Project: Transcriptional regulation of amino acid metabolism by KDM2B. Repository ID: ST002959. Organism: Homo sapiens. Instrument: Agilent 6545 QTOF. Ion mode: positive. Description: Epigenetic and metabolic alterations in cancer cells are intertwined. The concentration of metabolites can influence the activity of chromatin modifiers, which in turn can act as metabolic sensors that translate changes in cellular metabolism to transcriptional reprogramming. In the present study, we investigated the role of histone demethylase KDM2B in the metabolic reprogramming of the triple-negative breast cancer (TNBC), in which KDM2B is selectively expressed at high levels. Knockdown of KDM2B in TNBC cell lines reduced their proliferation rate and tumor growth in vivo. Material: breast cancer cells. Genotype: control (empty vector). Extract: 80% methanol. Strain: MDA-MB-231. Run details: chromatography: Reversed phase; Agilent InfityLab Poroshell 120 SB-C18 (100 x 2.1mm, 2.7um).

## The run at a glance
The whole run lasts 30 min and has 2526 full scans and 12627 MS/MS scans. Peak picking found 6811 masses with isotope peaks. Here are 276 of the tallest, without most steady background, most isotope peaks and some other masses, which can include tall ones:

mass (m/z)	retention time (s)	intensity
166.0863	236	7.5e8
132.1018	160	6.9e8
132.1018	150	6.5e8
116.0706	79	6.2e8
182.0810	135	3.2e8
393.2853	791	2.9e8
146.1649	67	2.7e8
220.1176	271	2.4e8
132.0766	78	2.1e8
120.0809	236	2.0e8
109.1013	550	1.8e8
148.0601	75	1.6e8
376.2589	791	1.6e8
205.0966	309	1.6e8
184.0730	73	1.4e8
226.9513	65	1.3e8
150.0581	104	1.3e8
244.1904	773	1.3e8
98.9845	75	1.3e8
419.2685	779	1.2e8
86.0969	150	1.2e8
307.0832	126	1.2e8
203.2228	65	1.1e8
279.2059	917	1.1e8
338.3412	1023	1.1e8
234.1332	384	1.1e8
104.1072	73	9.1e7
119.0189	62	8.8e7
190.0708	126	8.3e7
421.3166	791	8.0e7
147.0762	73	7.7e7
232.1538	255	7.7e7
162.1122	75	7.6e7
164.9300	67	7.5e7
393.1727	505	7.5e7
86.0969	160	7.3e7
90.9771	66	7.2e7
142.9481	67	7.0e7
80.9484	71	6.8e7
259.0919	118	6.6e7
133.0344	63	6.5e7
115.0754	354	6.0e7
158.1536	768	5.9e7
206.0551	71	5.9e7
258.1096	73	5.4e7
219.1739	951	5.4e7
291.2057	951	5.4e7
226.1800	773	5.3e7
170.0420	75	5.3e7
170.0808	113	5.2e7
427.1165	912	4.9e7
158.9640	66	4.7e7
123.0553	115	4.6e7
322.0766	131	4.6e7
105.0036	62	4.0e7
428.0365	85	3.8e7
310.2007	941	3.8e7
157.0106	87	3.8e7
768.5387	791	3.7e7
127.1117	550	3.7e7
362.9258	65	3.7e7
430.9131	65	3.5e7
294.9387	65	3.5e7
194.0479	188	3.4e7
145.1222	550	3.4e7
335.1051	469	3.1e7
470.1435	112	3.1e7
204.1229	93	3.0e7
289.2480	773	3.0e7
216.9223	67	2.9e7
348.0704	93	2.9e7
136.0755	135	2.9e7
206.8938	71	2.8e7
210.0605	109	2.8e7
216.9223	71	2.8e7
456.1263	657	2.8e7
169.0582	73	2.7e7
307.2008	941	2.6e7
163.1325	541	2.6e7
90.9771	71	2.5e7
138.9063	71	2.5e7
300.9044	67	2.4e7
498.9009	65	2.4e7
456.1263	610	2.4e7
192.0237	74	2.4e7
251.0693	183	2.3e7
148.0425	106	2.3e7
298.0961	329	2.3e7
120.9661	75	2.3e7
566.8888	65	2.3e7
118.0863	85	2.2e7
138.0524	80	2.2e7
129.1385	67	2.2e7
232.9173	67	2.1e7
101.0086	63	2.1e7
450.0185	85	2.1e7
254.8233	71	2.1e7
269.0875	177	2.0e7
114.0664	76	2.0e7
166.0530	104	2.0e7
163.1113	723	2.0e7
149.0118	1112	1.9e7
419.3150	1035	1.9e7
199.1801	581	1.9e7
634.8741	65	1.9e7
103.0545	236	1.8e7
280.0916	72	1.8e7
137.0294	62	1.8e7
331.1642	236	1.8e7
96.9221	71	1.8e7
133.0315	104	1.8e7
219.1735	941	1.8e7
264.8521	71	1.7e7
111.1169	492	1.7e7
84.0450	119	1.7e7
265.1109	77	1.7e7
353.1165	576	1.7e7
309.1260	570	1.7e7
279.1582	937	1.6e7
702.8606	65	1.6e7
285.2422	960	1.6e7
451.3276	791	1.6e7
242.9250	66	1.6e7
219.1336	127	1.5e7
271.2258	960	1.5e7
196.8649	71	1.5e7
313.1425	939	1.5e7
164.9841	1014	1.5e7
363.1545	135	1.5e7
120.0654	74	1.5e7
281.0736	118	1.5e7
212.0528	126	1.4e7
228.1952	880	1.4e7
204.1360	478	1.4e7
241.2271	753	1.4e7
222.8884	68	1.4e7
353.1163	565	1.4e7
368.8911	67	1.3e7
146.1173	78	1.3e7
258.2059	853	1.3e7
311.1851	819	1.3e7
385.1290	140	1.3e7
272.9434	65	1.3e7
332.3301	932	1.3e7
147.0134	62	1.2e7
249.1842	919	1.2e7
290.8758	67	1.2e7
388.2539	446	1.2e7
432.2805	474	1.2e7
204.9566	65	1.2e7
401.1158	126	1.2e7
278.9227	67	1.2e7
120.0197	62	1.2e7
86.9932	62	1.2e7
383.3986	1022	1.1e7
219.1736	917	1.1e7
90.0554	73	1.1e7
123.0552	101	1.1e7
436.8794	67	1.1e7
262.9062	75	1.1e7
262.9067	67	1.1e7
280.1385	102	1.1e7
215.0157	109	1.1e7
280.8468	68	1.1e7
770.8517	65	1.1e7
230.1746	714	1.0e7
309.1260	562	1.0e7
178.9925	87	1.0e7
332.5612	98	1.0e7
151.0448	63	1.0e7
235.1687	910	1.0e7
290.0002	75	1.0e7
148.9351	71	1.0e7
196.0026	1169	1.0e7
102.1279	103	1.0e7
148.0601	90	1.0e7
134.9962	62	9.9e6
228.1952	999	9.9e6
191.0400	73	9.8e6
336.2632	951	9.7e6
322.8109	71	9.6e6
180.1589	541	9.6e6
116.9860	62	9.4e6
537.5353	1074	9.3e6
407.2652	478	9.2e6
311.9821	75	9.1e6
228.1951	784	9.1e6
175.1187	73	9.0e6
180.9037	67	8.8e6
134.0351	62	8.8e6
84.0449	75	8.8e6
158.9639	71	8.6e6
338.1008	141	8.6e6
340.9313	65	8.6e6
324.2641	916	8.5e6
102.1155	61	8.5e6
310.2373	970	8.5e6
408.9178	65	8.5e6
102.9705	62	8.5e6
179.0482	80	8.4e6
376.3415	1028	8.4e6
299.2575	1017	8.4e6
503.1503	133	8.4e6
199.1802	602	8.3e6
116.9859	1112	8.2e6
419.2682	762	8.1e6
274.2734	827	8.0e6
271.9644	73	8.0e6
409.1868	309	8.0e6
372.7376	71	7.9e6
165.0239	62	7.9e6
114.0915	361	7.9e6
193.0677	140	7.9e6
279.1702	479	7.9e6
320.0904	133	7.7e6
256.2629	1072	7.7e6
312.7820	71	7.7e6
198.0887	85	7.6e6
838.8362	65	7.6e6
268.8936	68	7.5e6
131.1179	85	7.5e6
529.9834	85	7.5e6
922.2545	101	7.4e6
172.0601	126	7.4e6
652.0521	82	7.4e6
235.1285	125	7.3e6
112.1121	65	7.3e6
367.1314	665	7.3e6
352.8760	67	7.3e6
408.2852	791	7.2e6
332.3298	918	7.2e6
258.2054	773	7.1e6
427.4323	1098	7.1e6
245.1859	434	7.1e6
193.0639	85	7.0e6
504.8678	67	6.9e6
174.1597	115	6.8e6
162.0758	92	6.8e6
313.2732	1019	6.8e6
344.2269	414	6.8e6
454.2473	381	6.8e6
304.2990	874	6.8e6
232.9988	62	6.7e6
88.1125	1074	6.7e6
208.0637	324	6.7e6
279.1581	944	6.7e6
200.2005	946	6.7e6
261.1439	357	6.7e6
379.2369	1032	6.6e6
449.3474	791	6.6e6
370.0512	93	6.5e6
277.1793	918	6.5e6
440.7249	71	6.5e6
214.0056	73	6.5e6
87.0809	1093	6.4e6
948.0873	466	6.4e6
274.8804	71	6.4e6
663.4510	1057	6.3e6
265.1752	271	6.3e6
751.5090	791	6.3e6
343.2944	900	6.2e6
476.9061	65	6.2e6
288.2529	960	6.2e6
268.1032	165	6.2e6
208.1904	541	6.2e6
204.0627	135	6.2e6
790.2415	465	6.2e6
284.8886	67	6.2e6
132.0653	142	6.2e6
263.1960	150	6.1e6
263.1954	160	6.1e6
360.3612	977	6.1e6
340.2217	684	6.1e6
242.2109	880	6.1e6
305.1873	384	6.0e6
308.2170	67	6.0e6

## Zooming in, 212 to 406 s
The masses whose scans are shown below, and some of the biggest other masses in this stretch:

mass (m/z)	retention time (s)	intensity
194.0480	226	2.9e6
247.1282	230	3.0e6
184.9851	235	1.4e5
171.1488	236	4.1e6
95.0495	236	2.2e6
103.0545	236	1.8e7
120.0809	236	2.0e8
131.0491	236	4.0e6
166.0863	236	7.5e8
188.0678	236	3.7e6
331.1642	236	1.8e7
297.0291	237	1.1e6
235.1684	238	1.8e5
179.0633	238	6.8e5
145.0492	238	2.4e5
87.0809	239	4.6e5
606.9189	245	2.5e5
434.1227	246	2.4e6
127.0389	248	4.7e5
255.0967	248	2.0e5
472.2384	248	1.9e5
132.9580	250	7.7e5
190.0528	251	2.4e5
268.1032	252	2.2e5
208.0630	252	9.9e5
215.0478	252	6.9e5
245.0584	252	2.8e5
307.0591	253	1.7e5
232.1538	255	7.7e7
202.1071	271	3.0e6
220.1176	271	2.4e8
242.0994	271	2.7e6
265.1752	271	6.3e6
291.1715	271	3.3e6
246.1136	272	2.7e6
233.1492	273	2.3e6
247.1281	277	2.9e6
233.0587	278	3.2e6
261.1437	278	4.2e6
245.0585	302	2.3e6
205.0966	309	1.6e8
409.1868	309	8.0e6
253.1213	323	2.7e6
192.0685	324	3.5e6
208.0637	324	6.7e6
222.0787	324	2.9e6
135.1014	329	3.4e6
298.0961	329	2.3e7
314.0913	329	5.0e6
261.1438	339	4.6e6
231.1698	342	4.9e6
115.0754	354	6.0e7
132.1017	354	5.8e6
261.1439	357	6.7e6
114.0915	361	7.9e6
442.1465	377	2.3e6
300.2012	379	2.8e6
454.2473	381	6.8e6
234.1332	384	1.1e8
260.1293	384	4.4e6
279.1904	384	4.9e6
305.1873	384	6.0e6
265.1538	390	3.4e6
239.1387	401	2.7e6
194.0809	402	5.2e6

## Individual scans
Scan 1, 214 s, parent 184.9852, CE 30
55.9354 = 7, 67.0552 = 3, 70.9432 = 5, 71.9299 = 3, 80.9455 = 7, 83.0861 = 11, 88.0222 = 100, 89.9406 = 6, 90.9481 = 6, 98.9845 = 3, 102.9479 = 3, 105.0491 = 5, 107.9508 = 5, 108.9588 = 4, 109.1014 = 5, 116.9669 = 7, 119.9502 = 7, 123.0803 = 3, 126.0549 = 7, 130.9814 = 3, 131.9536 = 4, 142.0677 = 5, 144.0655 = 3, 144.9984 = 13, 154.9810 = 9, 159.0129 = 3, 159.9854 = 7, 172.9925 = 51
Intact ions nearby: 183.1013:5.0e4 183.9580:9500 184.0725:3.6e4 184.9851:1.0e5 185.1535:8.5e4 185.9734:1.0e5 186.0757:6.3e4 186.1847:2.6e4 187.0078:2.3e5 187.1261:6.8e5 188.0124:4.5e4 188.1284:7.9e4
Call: No formula scored well. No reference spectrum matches.

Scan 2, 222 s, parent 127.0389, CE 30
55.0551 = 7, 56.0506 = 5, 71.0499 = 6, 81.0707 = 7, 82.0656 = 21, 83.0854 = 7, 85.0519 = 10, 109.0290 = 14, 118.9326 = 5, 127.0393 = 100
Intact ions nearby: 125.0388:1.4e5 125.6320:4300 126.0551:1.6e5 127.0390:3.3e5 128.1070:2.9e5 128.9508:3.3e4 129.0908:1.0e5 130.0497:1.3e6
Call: Ion formula probably C6H7O3+.

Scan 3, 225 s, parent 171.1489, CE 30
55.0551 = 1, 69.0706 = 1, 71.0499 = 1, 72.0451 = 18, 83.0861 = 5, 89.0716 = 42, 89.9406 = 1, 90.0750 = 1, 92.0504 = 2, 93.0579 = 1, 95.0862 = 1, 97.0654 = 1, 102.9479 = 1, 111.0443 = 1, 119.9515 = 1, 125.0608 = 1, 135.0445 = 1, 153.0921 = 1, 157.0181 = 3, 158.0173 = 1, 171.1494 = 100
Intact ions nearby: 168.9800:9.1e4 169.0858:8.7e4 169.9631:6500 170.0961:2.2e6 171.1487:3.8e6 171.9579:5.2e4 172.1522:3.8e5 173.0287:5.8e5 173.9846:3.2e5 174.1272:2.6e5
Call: [M+H]+ of C9H18N2O; best candidate, uncertain: 3-Cyclohexyl-1,1-dimethylurea, CN(C)C(=O)NC1CCCCC1.
Possible structures for C9H18N2O [M+H]+ (probability):
3-Cyclohexyl-1,1-dimethylurea, CN(C)C(=O)NC1CCCCC1 0.65
something else 0.35
Annotated peaks:
72.0451 = C3H6NO+ (loss of C6H13N)
83.0861 = C6H11+ (loss of C3H8N2O)
89.0716 = C3H9N2O+ (loss of C6H10)
92.0504 = C6H6N+
171.1494 = C9H19N2O+ (precursor)

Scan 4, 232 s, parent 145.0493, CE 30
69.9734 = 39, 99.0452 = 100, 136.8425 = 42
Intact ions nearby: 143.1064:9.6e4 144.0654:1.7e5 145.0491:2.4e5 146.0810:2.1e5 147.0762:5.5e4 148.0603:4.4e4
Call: Ion formula C6H9O4+; adduct and structure open. This scan alone may not settle the call.
Annotated peaks:
99.0452 = C5H7O2+ (loss of CH2O2)

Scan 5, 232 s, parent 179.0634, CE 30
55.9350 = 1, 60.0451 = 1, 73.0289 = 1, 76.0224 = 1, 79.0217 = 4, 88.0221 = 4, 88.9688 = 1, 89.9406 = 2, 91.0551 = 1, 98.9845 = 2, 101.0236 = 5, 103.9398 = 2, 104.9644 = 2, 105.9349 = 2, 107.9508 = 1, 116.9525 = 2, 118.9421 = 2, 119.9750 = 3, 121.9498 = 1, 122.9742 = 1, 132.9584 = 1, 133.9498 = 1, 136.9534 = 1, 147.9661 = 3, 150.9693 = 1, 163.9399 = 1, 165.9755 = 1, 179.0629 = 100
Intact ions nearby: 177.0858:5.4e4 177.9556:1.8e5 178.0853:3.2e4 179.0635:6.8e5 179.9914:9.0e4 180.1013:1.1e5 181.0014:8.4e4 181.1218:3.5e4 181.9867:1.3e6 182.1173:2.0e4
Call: Reads as inorganic or metal-containing ion.

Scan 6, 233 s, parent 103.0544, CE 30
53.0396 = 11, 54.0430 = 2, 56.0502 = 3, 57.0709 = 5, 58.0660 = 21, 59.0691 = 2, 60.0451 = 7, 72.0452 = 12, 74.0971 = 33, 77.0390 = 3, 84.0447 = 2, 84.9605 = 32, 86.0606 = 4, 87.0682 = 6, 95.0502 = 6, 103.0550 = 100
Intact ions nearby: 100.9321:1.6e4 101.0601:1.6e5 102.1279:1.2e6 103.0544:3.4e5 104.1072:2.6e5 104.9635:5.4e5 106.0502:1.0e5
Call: Ion formula C8H7+; adduct and structure open. Possibly formed in the source.

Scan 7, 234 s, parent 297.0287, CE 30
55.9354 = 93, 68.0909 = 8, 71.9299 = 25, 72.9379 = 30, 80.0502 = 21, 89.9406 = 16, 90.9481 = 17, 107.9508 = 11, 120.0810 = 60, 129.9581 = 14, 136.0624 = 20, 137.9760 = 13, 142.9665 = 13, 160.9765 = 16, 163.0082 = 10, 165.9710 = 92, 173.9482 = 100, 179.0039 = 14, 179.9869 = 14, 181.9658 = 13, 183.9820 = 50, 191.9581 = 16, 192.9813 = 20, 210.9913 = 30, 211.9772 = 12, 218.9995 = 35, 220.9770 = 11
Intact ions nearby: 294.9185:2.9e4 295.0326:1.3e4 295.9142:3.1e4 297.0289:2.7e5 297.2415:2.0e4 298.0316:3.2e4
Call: Reads as inorganic or metal-containing ion.

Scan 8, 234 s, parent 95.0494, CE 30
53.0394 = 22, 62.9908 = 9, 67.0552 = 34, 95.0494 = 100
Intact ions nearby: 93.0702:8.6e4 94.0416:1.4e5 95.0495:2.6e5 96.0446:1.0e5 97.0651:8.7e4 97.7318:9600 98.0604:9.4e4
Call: [M+H]+ of C6H6O; best candidate, uncertain: Phenol, Oc1ccccc1.
Possible structures for C6H6O [M+H]+ (probability):
Phenol, Oc1ccccc1 0.51
bicyclo[2.2.0]hex-5-en-2-one, O=C1CC2C=CC12 0.07
hex-3-en-5-yn-2-one, C#CC=CC(C)=O 0.03
something else 0.39
Annotated peaks:
53.0394 = C4H5+ (loss of C2H2O)
67.0552 = C5H7+ (loss of CO)
95.0494 = C6H7O+ (precursor)

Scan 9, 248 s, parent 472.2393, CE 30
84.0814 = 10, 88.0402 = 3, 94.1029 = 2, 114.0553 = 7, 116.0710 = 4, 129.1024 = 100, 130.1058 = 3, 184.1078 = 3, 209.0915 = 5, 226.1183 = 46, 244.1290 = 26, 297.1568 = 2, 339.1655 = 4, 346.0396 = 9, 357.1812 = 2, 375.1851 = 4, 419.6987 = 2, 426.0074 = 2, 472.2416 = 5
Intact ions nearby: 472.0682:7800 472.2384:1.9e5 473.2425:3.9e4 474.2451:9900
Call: [M+H]+ of C20H33N5O8; a weak lead is CC(=O)NC(C)C(=O)NC(CC(=O)O)C(=O)NC(CCCCN)C(=O)N1CCCC1C(=O)O or something close to it. Likely class: Carboxylic acids and derivatives.
Annotated peaks:
84.0814 = C5H10N+
114.0553 = C5H8NO2+
129.1024 = C6H13N2O+
472.2416 = C20H34N5O8+ (precursor)

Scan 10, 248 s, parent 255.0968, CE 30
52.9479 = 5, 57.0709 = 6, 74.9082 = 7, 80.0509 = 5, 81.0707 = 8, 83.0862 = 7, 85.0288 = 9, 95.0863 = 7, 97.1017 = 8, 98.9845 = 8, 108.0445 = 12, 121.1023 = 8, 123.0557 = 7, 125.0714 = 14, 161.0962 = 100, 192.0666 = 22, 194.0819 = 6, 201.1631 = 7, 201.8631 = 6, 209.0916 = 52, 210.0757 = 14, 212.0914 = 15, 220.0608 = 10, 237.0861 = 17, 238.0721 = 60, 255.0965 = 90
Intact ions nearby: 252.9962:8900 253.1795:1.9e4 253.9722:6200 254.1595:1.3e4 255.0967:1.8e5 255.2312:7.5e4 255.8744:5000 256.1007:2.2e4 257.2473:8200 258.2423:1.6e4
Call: Precursor loses NH3 to 238.0721, HNCO to 212.0914, CH3NO to 210.0757, CH2O2 to 209.0916. Low-mass fragments fit 125.0714 C6H9N2O+, 123.0557 C6H7N2O+, 108.0445 C6H6NO+, 97.1017 C7H13+, 95.0863 C7H11+, 85.0288 C4H5O2+, 83.0862 C6H11+, 81.0707 C6H9+. No formula scored well. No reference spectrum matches.

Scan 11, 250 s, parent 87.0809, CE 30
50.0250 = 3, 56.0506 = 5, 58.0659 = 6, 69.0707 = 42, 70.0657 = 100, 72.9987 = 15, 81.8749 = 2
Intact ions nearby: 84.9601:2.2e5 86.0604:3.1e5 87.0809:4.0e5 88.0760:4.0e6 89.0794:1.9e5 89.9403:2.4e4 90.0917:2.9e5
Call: Precursor loses H2O to 69.0707. Low-mass fragments fit 69.0707 C5H9+, 58.0659 C3H8N+. No formula scored well. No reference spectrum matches.

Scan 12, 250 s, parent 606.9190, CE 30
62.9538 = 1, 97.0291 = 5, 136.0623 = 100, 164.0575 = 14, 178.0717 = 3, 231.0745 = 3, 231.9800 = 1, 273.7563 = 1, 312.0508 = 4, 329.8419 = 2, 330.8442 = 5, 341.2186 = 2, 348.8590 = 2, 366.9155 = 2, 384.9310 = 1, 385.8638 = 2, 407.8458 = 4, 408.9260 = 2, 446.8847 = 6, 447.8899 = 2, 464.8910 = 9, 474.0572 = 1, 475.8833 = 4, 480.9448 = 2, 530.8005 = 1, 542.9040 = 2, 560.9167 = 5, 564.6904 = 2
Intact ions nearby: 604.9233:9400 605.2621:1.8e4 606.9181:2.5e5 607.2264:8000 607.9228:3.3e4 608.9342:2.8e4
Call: Low-mass fragments fit 164.0575 C6H6N5O+, 136.0623 C5H6N5+, 97.0291 C5H5O2+. Commonly read as 136.0623 (protonated adenine), though other structures fit. No formula scored well. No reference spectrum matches.

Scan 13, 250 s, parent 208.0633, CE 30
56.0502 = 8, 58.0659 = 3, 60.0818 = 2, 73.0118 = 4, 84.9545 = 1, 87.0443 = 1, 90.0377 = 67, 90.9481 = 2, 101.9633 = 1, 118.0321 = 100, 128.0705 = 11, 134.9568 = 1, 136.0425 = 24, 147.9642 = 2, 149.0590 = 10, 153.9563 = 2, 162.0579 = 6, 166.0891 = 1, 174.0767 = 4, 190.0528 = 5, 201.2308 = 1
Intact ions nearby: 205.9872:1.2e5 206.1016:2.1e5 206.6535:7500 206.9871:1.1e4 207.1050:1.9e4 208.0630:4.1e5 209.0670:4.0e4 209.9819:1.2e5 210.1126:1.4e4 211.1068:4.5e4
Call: [M+H]+ of C7H13NO4S; best candidate, uncertain: N-lactoylhomocysteine, CC(O)C(=O)NC(CCS)C(=O)O. Likely class: Carboxylic acids and derivatives.
Possible structures for C7H13NO4S [M+H]+ (probability):
N-lactoylhomocysteine, CC(O)C(=O)NC(CCS)C(=O)O 0.52
something else 0.48
Annotated peaks:
56.0502 = C3H6N+ (loss of C4H8O4S)
73.0118 = C3H5S+ (loss of C4H9NO4)
90.0377 = C3H8NS+ (loss of C4H6O4)
118.0321 = C4H8NOS+ (loss of C3H6O3)
128.0705 = C6H10NO2+ (loss of CH4O2S)
136.0425 = C4H10NO2S+ (loss of C3H4O2)
162.0579 = C6H12NO2S+ (loss of CH2O2)
174.0767 = C7H12NO4+ (loss of H2S)

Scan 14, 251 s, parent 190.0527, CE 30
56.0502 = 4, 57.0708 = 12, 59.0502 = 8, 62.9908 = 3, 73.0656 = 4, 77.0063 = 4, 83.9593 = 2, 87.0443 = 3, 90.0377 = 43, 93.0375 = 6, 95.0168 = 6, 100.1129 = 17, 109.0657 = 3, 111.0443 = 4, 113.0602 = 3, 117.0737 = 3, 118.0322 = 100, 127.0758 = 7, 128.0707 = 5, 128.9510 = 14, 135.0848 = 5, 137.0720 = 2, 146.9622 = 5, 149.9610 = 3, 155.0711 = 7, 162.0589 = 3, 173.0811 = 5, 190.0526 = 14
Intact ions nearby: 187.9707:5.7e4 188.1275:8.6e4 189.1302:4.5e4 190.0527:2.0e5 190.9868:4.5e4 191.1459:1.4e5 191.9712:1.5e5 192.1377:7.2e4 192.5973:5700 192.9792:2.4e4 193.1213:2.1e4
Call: Comes out with scan 13, and the two masses fit one molecule, C7H13NO4S, as [M+H]+ there and [M+H-H2O]+ here. The ion is then C7H12NO3S+.
Possible structures for C7H11NO3S [M+H]+ (probability):
CC(O)C(=O)NC1CCSC1=O (in silico) 0.12
something else 0.88
Annotated peaks:
57.0708 = C4H9+ (loss of C3H3NO3S)
59.0502 = C3H7O+ (loss of C4H5NO2S)
77.0063 = C2H5OS+ (loss of C5H7NO2)
90.0377 = C3H8NS+ (loss of C4H4O3)
93.0375 = C3H9OS+ (loss of C4H3NO2)
95.0168 = C2H7O2S+ (loss of C5H5NO)
118.0322 = C4H8NOS+ (loss of C3H4O2)
127.0758 = C7H11O2+ (loss of HNOS)
128.0707 = C6H10NO2+ (loss of CH2OS)
190.0526 = C7H12NO3S+ (precursor)

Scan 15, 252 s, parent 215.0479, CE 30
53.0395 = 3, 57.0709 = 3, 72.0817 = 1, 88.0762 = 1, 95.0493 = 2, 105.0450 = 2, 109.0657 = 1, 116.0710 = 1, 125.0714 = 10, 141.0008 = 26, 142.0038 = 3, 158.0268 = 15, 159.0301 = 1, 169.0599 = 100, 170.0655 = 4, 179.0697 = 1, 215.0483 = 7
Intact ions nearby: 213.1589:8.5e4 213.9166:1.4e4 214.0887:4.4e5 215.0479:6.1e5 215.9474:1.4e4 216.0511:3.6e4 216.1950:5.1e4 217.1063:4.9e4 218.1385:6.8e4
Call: Ion formula C8H11N2O3S+; adduct and structure open.

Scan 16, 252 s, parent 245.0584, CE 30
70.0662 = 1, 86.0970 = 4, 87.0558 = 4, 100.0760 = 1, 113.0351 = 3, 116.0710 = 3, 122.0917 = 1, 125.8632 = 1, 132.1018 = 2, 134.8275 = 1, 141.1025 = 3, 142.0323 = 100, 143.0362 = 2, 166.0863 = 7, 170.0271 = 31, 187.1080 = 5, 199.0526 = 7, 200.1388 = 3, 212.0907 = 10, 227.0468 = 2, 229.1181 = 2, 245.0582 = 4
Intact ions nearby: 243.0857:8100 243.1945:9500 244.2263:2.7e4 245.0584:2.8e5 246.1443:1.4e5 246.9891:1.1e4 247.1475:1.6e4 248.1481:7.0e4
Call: Likely formula C9H12N2O4S ([M+H]+, ion C9H13N2O4S+). Likely class: Carboxylic acids and derivatives.
Possible structures for C9H12N2O4S [M+H]+ (probability):
O=C(O)CNC(=O)C1CSC2CCC(=O)N21 (in silico) 0.13
Cc1sc(=O)n(CC(=O)NCC(=O)O)c1C 0.06
something else 0.81
Annotated peaks:
142.0323 = C6H8NOS+ (loss of C3H5NO3)
166.0863 = C9H12NO2+ (loss of HNO2S)
170.0271 = C7H8NO2S+ (loss of C2H5NO2)
245.0582 = C9H13N2O4S+ (precursor)

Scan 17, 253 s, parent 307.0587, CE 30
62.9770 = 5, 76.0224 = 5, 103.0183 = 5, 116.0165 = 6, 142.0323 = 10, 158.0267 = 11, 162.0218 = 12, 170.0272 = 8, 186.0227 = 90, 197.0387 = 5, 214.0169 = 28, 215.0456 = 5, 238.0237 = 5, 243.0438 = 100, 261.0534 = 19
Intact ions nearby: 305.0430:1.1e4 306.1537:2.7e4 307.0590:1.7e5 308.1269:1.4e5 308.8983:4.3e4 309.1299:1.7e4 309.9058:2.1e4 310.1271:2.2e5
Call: Likely formula C10H14N2O7S ([M+H]+, ion C10H15N2O7S+). Likely class: Carboxylic acids and derivatives.
Annotated peaks:
76.0224 = C2H6NS+
116.0165 = C4H6NOS+ (loss of C6H9NO6)
142.0323 = C6H8NOS+ (loss of C4H7NO6)
158.0267 = C6H8NO2S+ (loss of C4H7NO5)
162.0218 = C5H8NO3S+ (loss of C5H7NO4)
170.0272 = C7H8NO2S+ (loss of C3H7NO5)
186.0227 = C7H8NO3S+ (loss of C3H7NO4)
197.0387 = C8H9N2O2S+ (loss of C2H6O5)
214.0169 = C8H8NO4S+ (loss of C2H7NO3)
243.0438 = C9H11N2O4S+ (loss of CH2O2 + H2O)

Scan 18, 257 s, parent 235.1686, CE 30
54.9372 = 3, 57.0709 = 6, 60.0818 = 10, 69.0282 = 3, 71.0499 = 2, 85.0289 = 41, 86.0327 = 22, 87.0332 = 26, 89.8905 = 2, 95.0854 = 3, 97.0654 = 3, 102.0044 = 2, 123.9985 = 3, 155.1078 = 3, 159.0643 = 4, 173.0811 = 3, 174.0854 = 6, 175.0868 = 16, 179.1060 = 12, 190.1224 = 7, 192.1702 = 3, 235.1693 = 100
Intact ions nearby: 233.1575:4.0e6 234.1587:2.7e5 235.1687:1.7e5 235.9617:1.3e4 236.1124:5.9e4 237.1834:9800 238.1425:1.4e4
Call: Ion formula probably C15H23O2+.

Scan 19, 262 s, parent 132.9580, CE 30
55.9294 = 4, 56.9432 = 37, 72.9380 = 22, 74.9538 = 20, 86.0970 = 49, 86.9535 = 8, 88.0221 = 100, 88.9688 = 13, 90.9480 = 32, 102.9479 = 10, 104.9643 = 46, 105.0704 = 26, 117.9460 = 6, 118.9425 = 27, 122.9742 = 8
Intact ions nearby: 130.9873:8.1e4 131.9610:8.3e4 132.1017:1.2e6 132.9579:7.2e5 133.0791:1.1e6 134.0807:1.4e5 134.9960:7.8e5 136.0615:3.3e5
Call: Reads as inorganic or metal-containing ion. The spectrum may be mixed.

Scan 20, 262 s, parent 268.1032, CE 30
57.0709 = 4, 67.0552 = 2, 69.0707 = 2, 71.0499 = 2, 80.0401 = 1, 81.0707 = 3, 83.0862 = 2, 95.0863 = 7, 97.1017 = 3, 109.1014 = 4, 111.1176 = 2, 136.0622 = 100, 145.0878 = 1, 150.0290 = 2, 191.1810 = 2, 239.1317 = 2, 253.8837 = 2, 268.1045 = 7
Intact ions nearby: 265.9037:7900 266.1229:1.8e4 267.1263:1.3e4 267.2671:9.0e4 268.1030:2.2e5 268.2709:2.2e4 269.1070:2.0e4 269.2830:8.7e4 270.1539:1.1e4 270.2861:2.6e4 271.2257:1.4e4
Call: [M+H]+ of C10H13N5O4; probably Adenosine, Nc1ncnc2c1ncn2C1OC(CO)C(O)C1O or a near isomer. Likely class: Purine nucleosides.
Possible structures for C10H13N5O4 [M+H]+ (probability):
Adenosine, Nc1ncnc2c1ncn2C1OC(CO)C(O)C1O 0.40
something else 0.60
Annotated peaks:
95.0863 = C7H11+ (loss of C3H3N5O4)
136.0622 = C5H6N5+ (loss of C5H8O4)
268.1045 = C10H14N5O4+ (precursor)

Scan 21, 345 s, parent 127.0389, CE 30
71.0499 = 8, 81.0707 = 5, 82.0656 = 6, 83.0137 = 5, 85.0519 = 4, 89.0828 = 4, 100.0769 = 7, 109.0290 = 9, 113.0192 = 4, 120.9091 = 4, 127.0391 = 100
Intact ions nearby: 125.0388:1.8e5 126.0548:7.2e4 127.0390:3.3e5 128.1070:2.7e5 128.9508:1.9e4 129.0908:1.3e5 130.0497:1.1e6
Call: Ion formula probably C6H7O3+.

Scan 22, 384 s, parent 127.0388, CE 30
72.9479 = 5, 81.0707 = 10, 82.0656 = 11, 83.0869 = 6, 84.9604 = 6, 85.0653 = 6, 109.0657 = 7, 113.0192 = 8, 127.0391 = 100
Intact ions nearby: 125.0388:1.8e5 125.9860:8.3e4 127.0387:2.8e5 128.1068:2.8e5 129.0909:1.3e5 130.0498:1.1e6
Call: Ion formula C6H7O3+; adduct and structure open. This scan alone may not settle the call.

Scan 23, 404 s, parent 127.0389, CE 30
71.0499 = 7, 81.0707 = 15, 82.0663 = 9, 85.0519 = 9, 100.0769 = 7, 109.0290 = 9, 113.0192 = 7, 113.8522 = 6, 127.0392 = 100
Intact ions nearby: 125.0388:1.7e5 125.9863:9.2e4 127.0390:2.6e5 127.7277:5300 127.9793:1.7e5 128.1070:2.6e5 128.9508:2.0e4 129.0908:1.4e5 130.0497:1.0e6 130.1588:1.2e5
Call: Ion formula probably C6H7O3+.

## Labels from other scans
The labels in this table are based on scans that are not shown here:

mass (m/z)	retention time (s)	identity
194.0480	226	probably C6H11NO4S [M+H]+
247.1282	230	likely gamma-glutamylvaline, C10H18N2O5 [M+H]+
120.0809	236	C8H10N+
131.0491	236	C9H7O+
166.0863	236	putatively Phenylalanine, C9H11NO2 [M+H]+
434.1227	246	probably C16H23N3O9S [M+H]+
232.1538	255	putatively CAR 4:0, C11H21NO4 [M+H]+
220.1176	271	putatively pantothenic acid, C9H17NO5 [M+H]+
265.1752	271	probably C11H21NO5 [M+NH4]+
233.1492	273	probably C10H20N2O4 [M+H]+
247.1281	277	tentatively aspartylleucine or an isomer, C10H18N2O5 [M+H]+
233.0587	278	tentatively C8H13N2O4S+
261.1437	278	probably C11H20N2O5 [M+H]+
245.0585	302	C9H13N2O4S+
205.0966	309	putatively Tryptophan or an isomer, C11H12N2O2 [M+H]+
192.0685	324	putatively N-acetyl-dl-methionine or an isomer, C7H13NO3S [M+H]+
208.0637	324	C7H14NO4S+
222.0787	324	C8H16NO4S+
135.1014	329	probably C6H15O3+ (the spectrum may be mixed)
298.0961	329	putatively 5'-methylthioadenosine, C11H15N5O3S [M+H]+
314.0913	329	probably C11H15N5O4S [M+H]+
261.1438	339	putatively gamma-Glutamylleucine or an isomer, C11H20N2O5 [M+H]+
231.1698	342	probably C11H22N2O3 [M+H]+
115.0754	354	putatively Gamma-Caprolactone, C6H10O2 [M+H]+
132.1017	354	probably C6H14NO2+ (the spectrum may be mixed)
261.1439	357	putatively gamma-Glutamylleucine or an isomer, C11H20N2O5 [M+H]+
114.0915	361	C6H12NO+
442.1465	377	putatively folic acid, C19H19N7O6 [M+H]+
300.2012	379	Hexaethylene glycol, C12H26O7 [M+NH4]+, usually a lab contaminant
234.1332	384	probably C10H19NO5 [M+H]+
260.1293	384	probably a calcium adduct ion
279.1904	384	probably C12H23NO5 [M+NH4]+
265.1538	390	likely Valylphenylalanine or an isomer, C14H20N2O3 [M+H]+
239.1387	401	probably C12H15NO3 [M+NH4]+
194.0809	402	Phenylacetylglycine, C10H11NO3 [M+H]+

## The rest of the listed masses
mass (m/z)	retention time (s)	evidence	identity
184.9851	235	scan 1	not assigned
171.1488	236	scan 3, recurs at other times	tentatively 3-Cyclohexyl-1,1-dimethylurea, C9H18N2O [M+H]+ (perhaps background, or a peak's tail)
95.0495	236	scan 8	tentatively Phenol, C6H6O [M+H]+
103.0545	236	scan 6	probably C8H7+
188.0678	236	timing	probably [M+Na]+ of the molecule that gives 166.0863 (putatively Phenylalanine)
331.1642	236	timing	probably [2M+H]+ of the molecule that gives 166.0863 (putatively Phenylalanine)
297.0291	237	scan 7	probably an inorganic or metal-containing ion
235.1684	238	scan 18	tentatively C15H23O2+
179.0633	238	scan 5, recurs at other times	probably an inorganic or metal-containing ion (perhaps background, or a peak's tail)
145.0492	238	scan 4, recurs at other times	probably C6H9O4+ (perhaps background, or a peak's tail)
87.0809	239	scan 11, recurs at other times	not assigned (perhaps background, or a peak's tail)
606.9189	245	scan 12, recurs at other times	not assigned (perhaps background, or a peak's tail)
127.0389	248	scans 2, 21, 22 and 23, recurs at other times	tentatively C6H7O3+ (perhaps background, or a peak's tail)
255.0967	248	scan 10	not assigned
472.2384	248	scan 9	tentatively CC(=O)NC(C)C(=O)NC(CC(=O)O)C(=O)NC(CCCCN)C(=O)N1CCCC1C(=O)O or an isomer, C20H33N5O8 [M+H]+
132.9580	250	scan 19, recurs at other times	probably an inorganic or metal-containing ion (perhaps background, or a peak's tail)
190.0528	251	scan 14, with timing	probably [M+H-H2O]+ of the molecule that gives 208.0630 (tentatively N-lactoylhomocysteine)
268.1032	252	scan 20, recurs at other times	likely Adenosine or an isomer, C10H13N5O4 [M+H]+ (perhaps background, or a peak's tail)
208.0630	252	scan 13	tentatively N-lactoylhomocysteine, C7H13NO4S [M+H]+
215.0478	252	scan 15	probably C8H11N2O3S+
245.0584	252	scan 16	probably C9H12N2O4S [M+H]+
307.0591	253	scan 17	probably C10H14N2O7S [M+H]+
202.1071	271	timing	probably [M+H-H2O]+ of the molecule that gives 220.1176 (putatively pantothenic acid)
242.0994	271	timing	probably [M+Na]+ of the molecule that gives 220.1176 (putatively pantothenic acid)
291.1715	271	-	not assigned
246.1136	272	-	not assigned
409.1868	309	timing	probably [2M+H]+ of the molecule that gives 205.0966 (putatively Tryptophan or an isomer)
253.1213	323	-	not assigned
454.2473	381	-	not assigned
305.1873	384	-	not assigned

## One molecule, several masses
- At 236 s, 3 masses probably come from one molecule, putatively Phenylalanine (C9H11NO2): 166.0863 [M+H]+, 188.0678 [M+Na]+ and 331.1642 [2M+H]+.
- At 252 s, 2 masses probably come from one molecule, tentatively N-lactoylhomocysteine (C7H13NO4S): 208.0630 [M+H]+ and 190.0528 [M+H-H2O]+.
- At 271 s, 3 masses probably come from one molecule, putatively pantothenic acid (C9H17NO5): 220.1176 [M+H]+, 242.0994 [M+Na]+ and 202.1071 [M+H-H2O]+.
- At 309 s, 2 masses probably come from one molecule, putatively Tryptophan or an isomer (C11H12N2O2): 205.0966 [M+H]+ and 409.1868 [2M+H]+.